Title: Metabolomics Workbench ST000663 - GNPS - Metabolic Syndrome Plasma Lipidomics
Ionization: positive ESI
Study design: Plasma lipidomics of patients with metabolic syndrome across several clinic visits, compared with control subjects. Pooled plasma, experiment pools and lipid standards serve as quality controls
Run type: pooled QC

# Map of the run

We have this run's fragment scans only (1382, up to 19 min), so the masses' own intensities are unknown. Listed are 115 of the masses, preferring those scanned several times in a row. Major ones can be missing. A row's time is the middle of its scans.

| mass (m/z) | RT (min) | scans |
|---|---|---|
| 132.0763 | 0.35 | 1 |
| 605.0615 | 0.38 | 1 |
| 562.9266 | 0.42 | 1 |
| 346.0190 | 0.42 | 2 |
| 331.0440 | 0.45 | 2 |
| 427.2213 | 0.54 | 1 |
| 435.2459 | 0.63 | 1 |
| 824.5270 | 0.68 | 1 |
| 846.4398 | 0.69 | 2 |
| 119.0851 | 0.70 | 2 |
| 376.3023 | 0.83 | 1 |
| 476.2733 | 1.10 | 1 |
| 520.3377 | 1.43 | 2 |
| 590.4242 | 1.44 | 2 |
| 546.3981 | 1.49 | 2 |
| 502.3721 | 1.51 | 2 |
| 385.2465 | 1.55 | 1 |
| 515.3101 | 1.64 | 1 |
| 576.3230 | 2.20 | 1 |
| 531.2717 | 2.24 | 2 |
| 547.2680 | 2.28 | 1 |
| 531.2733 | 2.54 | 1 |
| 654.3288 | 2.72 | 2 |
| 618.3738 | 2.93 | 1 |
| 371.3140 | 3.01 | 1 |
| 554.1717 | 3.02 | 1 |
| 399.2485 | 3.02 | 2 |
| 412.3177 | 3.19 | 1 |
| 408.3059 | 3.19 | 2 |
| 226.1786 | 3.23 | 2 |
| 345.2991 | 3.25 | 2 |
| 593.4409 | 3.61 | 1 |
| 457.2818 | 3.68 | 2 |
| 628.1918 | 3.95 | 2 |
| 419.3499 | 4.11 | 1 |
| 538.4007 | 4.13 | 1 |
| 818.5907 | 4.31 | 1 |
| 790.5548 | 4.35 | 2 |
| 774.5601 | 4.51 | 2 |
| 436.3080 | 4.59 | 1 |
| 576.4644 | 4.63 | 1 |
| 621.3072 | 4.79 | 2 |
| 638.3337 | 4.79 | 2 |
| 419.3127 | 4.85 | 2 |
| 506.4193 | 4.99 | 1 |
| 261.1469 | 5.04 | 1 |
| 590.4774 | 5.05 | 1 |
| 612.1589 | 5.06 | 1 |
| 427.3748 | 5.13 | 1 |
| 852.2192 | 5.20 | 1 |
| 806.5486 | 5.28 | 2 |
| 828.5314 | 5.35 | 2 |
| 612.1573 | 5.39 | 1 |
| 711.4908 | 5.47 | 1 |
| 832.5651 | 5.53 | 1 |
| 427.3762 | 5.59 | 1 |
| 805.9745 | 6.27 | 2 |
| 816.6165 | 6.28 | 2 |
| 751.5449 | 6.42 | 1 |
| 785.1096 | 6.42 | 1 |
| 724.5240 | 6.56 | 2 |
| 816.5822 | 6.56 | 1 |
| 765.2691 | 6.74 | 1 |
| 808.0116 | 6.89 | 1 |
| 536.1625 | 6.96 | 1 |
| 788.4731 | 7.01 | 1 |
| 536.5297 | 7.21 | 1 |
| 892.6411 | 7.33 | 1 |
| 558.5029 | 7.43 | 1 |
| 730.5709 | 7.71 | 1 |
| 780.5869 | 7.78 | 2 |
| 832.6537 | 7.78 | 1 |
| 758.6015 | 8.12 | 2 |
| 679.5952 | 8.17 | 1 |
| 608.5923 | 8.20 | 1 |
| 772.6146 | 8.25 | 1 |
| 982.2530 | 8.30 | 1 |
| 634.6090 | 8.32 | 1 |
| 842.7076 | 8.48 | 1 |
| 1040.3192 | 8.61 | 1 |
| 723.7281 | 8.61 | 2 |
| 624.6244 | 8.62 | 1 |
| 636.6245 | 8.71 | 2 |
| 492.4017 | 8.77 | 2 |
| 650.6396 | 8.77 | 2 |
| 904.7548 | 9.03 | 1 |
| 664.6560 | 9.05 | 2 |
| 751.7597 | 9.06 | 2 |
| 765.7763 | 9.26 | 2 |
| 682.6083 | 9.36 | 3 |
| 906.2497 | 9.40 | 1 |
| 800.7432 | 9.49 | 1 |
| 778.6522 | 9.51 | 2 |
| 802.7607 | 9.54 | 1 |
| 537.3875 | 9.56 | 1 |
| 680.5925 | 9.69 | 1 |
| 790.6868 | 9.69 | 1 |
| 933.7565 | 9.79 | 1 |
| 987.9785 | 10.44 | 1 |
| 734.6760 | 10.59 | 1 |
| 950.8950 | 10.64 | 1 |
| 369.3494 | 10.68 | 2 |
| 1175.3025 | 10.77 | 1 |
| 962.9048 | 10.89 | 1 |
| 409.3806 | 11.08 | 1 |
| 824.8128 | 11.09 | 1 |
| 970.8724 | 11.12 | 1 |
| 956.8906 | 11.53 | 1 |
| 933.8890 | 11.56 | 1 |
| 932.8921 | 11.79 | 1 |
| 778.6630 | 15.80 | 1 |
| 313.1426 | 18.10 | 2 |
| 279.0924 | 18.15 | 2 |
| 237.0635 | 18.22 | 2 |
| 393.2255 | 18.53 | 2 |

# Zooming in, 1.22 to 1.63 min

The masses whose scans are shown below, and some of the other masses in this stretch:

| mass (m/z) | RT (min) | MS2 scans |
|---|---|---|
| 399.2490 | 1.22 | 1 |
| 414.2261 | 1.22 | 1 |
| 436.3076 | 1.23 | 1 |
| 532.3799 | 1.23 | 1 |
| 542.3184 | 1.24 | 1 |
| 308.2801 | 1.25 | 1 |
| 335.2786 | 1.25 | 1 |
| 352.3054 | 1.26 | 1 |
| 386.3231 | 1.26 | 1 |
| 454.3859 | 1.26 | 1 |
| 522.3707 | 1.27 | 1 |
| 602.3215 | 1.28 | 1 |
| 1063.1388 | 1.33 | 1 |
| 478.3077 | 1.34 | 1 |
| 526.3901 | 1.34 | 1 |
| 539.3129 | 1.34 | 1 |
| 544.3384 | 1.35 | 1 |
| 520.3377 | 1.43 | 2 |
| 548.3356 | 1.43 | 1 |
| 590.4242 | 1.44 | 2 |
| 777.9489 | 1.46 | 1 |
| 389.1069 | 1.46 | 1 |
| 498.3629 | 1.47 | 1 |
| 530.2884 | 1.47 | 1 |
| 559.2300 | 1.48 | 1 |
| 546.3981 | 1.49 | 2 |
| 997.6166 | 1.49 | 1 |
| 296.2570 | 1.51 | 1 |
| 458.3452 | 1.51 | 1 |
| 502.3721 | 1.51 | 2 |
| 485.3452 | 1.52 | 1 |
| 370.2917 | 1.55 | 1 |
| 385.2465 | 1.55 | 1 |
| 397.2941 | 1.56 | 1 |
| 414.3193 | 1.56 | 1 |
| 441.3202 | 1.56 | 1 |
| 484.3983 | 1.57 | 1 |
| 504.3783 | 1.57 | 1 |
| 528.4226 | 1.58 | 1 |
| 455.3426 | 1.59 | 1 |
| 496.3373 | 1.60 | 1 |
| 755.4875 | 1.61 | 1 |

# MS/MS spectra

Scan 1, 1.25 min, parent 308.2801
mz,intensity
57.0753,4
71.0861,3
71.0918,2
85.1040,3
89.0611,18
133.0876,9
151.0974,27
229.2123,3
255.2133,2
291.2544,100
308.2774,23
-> Best ion formula, uncertain: C16H38NO4+. (p = 0.69).
Fragment ions:
  151.0974: C6H15O4+
  291.2544: C16H35O4+
  308.2774: C16H38NO4+ precursor
Candidates for C16H34O4 [M+NH4]+, with the chance of each:
  2-[2-(2-decoxyethoxy)ethoxy]ethanol, CCCCCCCCCCOCCOCCOCCO, p=0.20
  2-[2-[2-(3-methylnonoxy)ethoxy]ethoxy]ethanol, CCCCCCC(C)CCOCCOCCOCCO, p=0.04
  2-[2-[2-(8-methylnonoxy)ethoxy]ethoxy]ethanol, CC(C)CCCCCCCOCCOCCOCCO, p=0.04
  2-[2-[2-(2-methylnonoxy)ethoxy]ethoxy]ethanol, CCCCCCCC(C)COCCOCCOCCO, p=0.03
  other, p=0.69

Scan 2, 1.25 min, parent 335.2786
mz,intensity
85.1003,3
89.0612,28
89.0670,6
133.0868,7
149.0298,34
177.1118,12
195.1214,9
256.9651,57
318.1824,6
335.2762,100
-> Best ion formula, uncertain: C18H39O5+. This ion alone may not settle the call.

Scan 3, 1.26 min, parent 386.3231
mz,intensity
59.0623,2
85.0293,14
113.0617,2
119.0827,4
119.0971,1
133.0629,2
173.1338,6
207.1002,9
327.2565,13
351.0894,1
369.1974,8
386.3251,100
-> Best ion formula, uncertain: C22H44NO4+.

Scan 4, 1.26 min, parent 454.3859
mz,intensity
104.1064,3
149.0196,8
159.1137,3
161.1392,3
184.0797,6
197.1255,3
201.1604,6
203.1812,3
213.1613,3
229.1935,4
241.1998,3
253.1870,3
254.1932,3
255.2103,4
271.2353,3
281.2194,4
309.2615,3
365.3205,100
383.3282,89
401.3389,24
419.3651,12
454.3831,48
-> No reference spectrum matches. Formula candidates: C27H52NO4+, score 0.80. If C27H52NO4+: assigned ions: 401.3389 C27H45O2+, 383.3282 C27H43O+, 365.3205 C27H41+.

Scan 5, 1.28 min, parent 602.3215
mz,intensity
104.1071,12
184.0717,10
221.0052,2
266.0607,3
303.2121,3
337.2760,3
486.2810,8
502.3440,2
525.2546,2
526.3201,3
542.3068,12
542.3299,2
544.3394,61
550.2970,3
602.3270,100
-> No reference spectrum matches. No confident formula. Mass differences fit C2H4O2 to 542.3068. Small ions: 104.1071 C5H14NO+.

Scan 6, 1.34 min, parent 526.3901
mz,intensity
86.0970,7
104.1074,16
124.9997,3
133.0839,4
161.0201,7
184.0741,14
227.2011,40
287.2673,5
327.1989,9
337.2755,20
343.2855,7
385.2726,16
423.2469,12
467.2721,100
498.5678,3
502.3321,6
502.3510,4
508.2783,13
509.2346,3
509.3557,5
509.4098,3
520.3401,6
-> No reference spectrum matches. No confident formula. Small ions: 104.1074 C5H14NO+, 86.0970 C5H12N+.

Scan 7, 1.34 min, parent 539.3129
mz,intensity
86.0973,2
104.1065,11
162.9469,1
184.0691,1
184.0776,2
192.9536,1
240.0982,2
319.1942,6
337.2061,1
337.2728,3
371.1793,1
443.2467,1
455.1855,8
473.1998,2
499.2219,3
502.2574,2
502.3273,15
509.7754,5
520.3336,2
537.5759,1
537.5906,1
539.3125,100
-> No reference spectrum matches. No confident formula. Small ions: 104.1065 C5H14NO+, 86.0973 C5H12N+.

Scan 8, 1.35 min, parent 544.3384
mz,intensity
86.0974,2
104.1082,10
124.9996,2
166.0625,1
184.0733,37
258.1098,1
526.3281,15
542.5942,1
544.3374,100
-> [M+H]+ of LPC 20:4, C28H50NO7P (rule-based lipid annotation).
Fragment ions:
  86.0974: C5H12N+
  104.1082: C5H14NO+
  124.9996: C2H6O4P+
  184.0733: C5H15NO4P+
  526.3281: C28H49NO6P+
  544.3374: C28H51NO7P+ precursor

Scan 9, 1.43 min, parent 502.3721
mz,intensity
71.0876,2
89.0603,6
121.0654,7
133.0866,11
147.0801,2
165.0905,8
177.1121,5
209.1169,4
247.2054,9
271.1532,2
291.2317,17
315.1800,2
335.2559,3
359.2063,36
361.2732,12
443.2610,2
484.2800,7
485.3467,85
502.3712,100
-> C27H52NO7+; most likely C27H48O7 as [M+NH4]+. No structure assigned. (p = 0.90).
Fragment ions:
  121.0654: C8H9O+
  165.0905: C10H13O2+
  209.1169: C12H17O3+
  247.2054: C17H27O+
  359.2063: C18H31O7+
  485.3467: C27H49O7+
  502.3712: C27H52NO7+ precursor
Candidates for C27H48O7 [M+NH4]+, with the chance of each:
  CCCCCCC(C)(C)c1ccc(OCCOCCOCCOCCOCCOCCO)cc1, p=0.13
  CCCCCCCCCc1ccc(OCCOCCOCCOCCOCCOCCO)cc1, p=0.12
  other, p=0.75

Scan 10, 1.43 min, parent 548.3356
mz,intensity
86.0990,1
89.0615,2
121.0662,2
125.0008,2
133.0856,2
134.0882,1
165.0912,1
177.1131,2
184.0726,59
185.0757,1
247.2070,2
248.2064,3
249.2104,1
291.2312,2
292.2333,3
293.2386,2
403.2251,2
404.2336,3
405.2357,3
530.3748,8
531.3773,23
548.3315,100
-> Best ion formula, uncertain: C27H51NO8P+. A better scan would help confirm this. (p = 0.54).
Fragment ions:
  184.0726: C5H15NO4P+
  548.3315: C27H51NO8P+ precursor

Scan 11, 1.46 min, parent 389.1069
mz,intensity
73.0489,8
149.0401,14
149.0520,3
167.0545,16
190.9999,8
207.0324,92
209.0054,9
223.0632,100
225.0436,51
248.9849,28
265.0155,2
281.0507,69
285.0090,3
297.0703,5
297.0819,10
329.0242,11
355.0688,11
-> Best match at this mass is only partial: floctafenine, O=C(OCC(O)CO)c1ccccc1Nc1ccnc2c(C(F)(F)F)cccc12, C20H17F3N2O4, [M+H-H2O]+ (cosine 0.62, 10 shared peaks). No confident formula.

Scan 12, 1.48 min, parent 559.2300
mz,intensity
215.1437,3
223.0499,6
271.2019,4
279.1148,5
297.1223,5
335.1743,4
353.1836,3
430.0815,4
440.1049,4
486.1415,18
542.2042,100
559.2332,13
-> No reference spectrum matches. Formula candidates: C34H31N4O4+, score 0.47. Mass differences fit NH3 to 542.2042.

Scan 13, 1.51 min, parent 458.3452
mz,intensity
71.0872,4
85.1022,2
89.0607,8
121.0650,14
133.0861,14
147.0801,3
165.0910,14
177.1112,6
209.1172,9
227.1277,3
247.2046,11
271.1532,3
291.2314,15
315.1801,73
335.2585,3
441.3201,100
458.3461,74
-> C25H48NO6+; most likely C25H44O6 as [M+NH4]+. No structure assigned. (p = 0.99).
Fragment ions:
  121.0650: C8H9O+
  165.0910: C10H13O2+
  209.1172: C12H17O3+
  247.2046: C17H27O+
  315.1801: C16H27O6+
  441.3201: C25H45O6+
  458.3461: C25H48NO6+ precursor
Candidates for C25H44O6 [M+NH4]+, with the chance of each:
  CCCCCCC(C)(C)c1ccc(OCCOCCOCCOCCOCCO)cc1, p=0.50
  CCCCCCCCCc1ccc(OCCOCCOCCOCCOCCO)cc1, p=0.06
  CCC(C)CCC(CC)c1ccc(OCCOCCOCCOCCOCCO)cc1, p=0.04
  CCCCCC(C)(CC)c1ccc(OCCOCCOCCOCCOCCO)cc1, p=0.04
  other, p=0.36

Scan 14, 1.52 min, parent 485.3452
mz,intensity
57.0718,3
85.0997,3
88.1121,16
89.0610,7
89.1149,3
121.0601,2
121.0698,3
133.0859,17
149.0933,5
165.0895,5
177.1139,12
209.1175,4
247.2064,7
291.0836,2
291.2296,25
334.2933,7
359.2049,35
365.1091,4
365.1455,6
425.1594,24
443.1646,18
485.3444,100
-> Elutes with scan 9, and the two masses fit one molecule, C27H48O7, as [M+NH4]+ there and [M+H]+ here. The ion is then C27H49O7+.

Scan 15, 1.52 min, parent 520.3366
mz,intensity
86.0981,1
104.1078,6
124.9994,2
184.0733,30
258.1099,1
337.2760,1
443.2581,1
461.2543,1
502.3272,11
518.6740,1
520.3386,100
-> [M+H]+ of LPC 18:2, C26H50NO7P (rule-based lipid annotation).
Fragment ions:
  104.1078: C5H14NO+
  124.9994: C2H6O4P+
  184.0733: C5H15NO4P+
  502.3272: C26H49NO6P+
  520.3386: C26H51NO7P+ precursor

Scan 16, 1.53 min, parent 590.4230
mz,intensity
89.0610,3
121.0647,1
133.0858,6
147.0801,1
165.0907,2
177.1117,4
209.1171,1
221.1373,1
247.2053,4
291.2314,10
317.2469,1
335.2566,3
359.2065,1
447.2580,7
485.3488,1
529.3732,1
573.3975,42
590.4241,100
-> C31H60NO9+; most likely C31H56O9 as [M+NH4]+. No structure assigned. (p = 0.95).
Fragment ions:
  165.0907: C10H13O2+
  247.2053: C17H27O+
  291.2314: C19H31O2+
  447.2580: C22H39O9+
  573.3975: C31H57O9+
  590.4241: C31H60NO9+ precursor
Candidates for C31H56O9 [M+NH4]+, with the chance of each:
  CCCCCCCCCc1ccc(OCCOCCOCCOCCOCCOCCOCCOCCO)cc1, p=0.43
  CCCCCCC(C)(C)c1ccc(OCCOCCOCCOCCOCCOCCOCCOCCO)cc1, p=0.11
  CCCCC(CCCC)c1ccc(OCCOCCOCCOCCOCCOCCOCCOCCO)cc1, p=0.04
  CCC(C)CCC(CC)c1ccc(OCCOCCOCCOCCOCCOCCOCCOCCO)cc1, p=0.04
  other, p=0.38

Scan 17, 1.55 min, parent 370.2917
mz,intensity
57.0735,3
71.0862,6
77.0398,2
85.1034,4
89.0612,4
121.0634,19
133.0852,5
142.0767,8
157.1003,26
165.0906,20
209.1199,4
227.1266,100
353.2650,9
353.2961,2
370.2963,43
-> C21H40NO4+; most likely C21H36O4 as [M+NH4]+. No structure assigned. (p = 0.99).
Fragment ions:
  71.0862: C5H11+
  121.0634: C8H9O+
  157.1003: C12H13+
  165.0906: C10H13O2+
  227.1266: C12H19O4+
  370.2963: C21H40NO4+ precursor
Candidates for C21H36O4 [M+NH4]+, with the chance of each:
  CCCCCCC(C)(C)c1ccc(OCCOCCOCCO)cc1, p=0.38
  other, p=0.62

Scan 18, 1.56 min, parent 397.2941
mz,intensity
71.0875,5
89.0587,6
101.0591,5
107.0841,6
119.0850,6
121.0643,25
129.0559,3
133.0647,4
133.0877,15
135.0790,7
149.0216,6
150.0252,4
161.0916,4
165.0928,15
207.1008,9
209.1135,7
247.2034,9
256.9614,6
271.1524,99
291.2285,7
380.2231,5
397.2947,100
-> Best ion formula, uncertain: C23H41O5+. This ion alone may not settle the call. (p = 0.85).
Fragment ions:
  101.0591: C5H9O2+
  119.0850: C9H11+
  121.0643: C8H9O+
  133.0647: C9H9O+
  207.1008: C12H15O3+
  271.1524: C14H23O5+
  397.2947: C23H41O5+ precursor

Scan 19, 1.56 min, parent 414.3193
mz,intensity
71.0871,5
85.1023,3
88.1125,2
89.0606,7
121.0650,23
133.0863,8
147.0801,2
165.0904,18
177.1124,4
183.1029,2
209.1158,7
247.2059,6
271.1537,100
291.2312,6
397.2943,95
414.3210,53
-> The ion is C23H44NO5+. (p = 1.00).
Fragment ions:
  121.0650: C8H9O+
  165.0904: C10H13O2+
  209.1158: C12H17O3+
  271.1537: C14H23O5+
  397.2943: C23H41O5+
  414.3210: C23H44NO5+ precursor

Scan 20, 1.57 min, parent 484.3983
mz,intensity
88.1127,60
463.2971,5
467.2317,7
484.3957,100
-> Best ion formula, uncertain: C28H54NO5+. A better scan would help confirm this. (p = 0.78).
Fragment ions:
  88.1127: C5H14N+
  484.3957: C28H54NO5+ precursor

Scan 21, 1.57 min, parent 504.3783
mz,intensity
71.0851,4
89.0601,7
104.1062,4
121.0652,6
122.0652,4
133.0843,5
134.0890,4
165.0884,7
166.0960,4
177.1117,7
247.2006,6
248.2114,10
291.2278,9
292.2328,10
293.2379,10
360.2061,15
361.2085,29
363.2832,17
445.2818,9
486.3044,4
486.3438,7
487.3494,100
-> Best ion formula, uncertain: C27H52NO7+. The selected precursor is its M+2 isotope peak. (p = 0.68)

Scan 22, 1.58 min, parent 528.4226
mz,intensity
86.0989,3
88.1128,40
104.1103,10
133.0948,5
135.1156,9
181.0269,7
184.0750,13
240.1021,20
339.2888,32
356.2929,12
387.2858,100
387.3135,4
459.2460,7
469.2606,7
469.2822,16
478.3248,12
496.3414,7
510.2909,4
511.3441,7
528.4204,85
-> Best ion formula, uncertain: C30H58NO6+. The call may need more than this one scan.

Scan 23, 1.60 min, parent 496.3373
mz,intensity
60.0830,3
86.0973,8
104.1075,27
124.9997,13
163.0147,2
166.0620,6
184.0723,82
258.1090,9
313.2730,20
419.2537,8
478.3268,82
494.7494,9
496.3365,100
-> Lipid: LPC 16:0 (C24H50NO7P, [M+H]+).
Fragment ions:
  86.0973: C5H12N+
  104.1075: C5H14NO+
  124.9997: C2H6O4P+
  166.0620: C5H13NO3P+
  184.0723: C5H15NO4P+
  258.1090: C8H21NO6P+
  313.2730: C19H37O3+
  419.2537: C21H40O6P+
  478.3268: C24H49NO6P+
  496.3365: C24H51NO7P+ precursor

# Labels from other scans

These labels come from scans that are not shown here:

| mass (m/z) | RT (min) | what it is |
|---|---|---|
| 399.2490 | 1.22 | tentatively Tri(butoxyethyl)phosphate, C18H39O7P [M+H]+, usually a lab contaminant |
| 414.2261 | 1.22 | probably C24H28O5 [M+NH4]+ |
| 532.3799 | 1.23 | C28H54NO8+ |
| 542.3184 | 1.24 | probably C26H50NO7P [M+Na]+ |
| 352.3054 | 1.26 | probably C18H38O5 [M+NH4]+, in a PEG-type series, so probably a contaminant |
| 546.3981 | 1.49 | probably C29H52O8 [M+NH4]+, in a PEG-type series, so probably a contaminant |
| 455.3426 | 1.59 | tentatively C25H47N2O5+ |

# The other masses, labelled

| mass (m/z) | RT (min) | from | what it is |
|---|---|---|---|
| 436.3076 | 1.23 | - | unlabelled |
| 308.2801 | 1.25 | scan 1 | tentatively C16H38NO4+, in a PEG-type series, so probably a contaminant |
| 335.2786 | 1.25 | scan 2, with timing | probably [M+H]+ of the molecule that gives 352.3054 (C18H38O5), in a PEG-type series, so probably a contaminant |
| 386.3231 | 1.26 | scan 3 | tentatively C22H44NO4+ |
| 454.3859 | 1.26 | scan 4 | unlabelled |
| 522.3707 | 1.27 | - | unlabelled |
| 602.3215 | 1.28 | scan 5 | unlabelled |
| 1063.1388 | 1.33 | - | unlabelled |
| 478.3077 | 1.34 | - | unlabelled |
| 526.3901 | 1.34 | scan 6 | unlabelled |
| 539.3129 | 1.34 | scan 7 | unlabelled |
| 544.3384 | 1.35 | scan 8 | LPC 20:4, C28H50NO7P [M+H]+ |
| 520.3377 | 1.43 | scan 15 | LPC 18:2, C26H50NO7P [M+H]+ |
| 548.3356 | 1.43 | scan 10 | tentatively C27H51NO8P+ |
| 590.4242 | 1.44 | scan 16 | probably C31H56O9 [M+NH4]+, in a PEG-type series, so probably a contaminant |
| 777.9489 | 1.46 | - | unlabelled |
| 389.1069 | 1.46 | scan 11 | unlabelled |
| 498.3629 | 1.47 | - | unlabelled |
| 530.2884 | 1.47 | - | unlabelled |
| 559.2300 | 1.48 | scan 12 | unlabelled |
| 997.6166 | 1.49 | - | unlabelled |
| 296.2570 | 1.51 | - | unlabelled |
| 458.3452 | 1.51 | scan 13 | probably C25H44O6 [M+NH4]+, in a PEG-type series, so probably a contaminant |
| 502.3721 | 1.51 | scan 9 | probably C27H48O7 [M+NH4]+, in a PEG-type series, so probably a contaminant |
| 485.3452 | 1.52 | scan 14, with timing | probably [M+H]+ of the molecule that gives 502.3721 (C27H48O7), in a PEG-type series, so probably a contaminant |
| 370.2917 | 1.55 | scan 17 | probably C21H36O4 [M+NH4]+, in a PEG-type series, so probably a contaminant |
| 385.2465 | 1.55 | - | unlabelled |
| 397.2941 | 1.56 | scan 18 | tentatively C23H41O5+ |
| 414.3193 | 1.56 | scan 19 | C23H44NO5+, in a PEG-type series, so probably a contaminant |
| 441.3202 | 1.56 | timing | probably [M+H]+ of the molecule that gives 458.3452 (C25H44O6), in a PEG-type series, so probably a contaminant |
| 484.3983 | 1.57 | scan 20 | tentatively C28H54NO5+ |
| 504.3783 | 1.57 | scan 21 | perhaps an isotope peak of C27H52NO7+ |
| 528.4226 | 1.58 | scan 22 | tentatively C30H58NO6+ |
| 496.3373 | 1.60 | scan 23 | LPC 16:0, C24H50NO7P [M+H]+ |
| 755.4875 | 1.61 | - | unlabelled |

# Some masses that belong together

- At 1.26 min, 2 masses probably come from one molecule, C18H38O5, in a PEG-type series, so probably a contaminant: 352.3054 [M+NH4]+ and 335.2786 [M+H]+.
- At 1.51 min, 2 masses probably come from one molecule, C25H44O6, in a PEG-type series, so probably a contaminant: 458.3452 [M+NH4]+ and 441.3202 [M+H]+.
- At 1.51 min, 2 masses probably come from one molecule, C27H48O7, in a PEG-type series, so probably a contaminant: 502.3721 [M+NH4]+ and 485.3452 [M+H]+.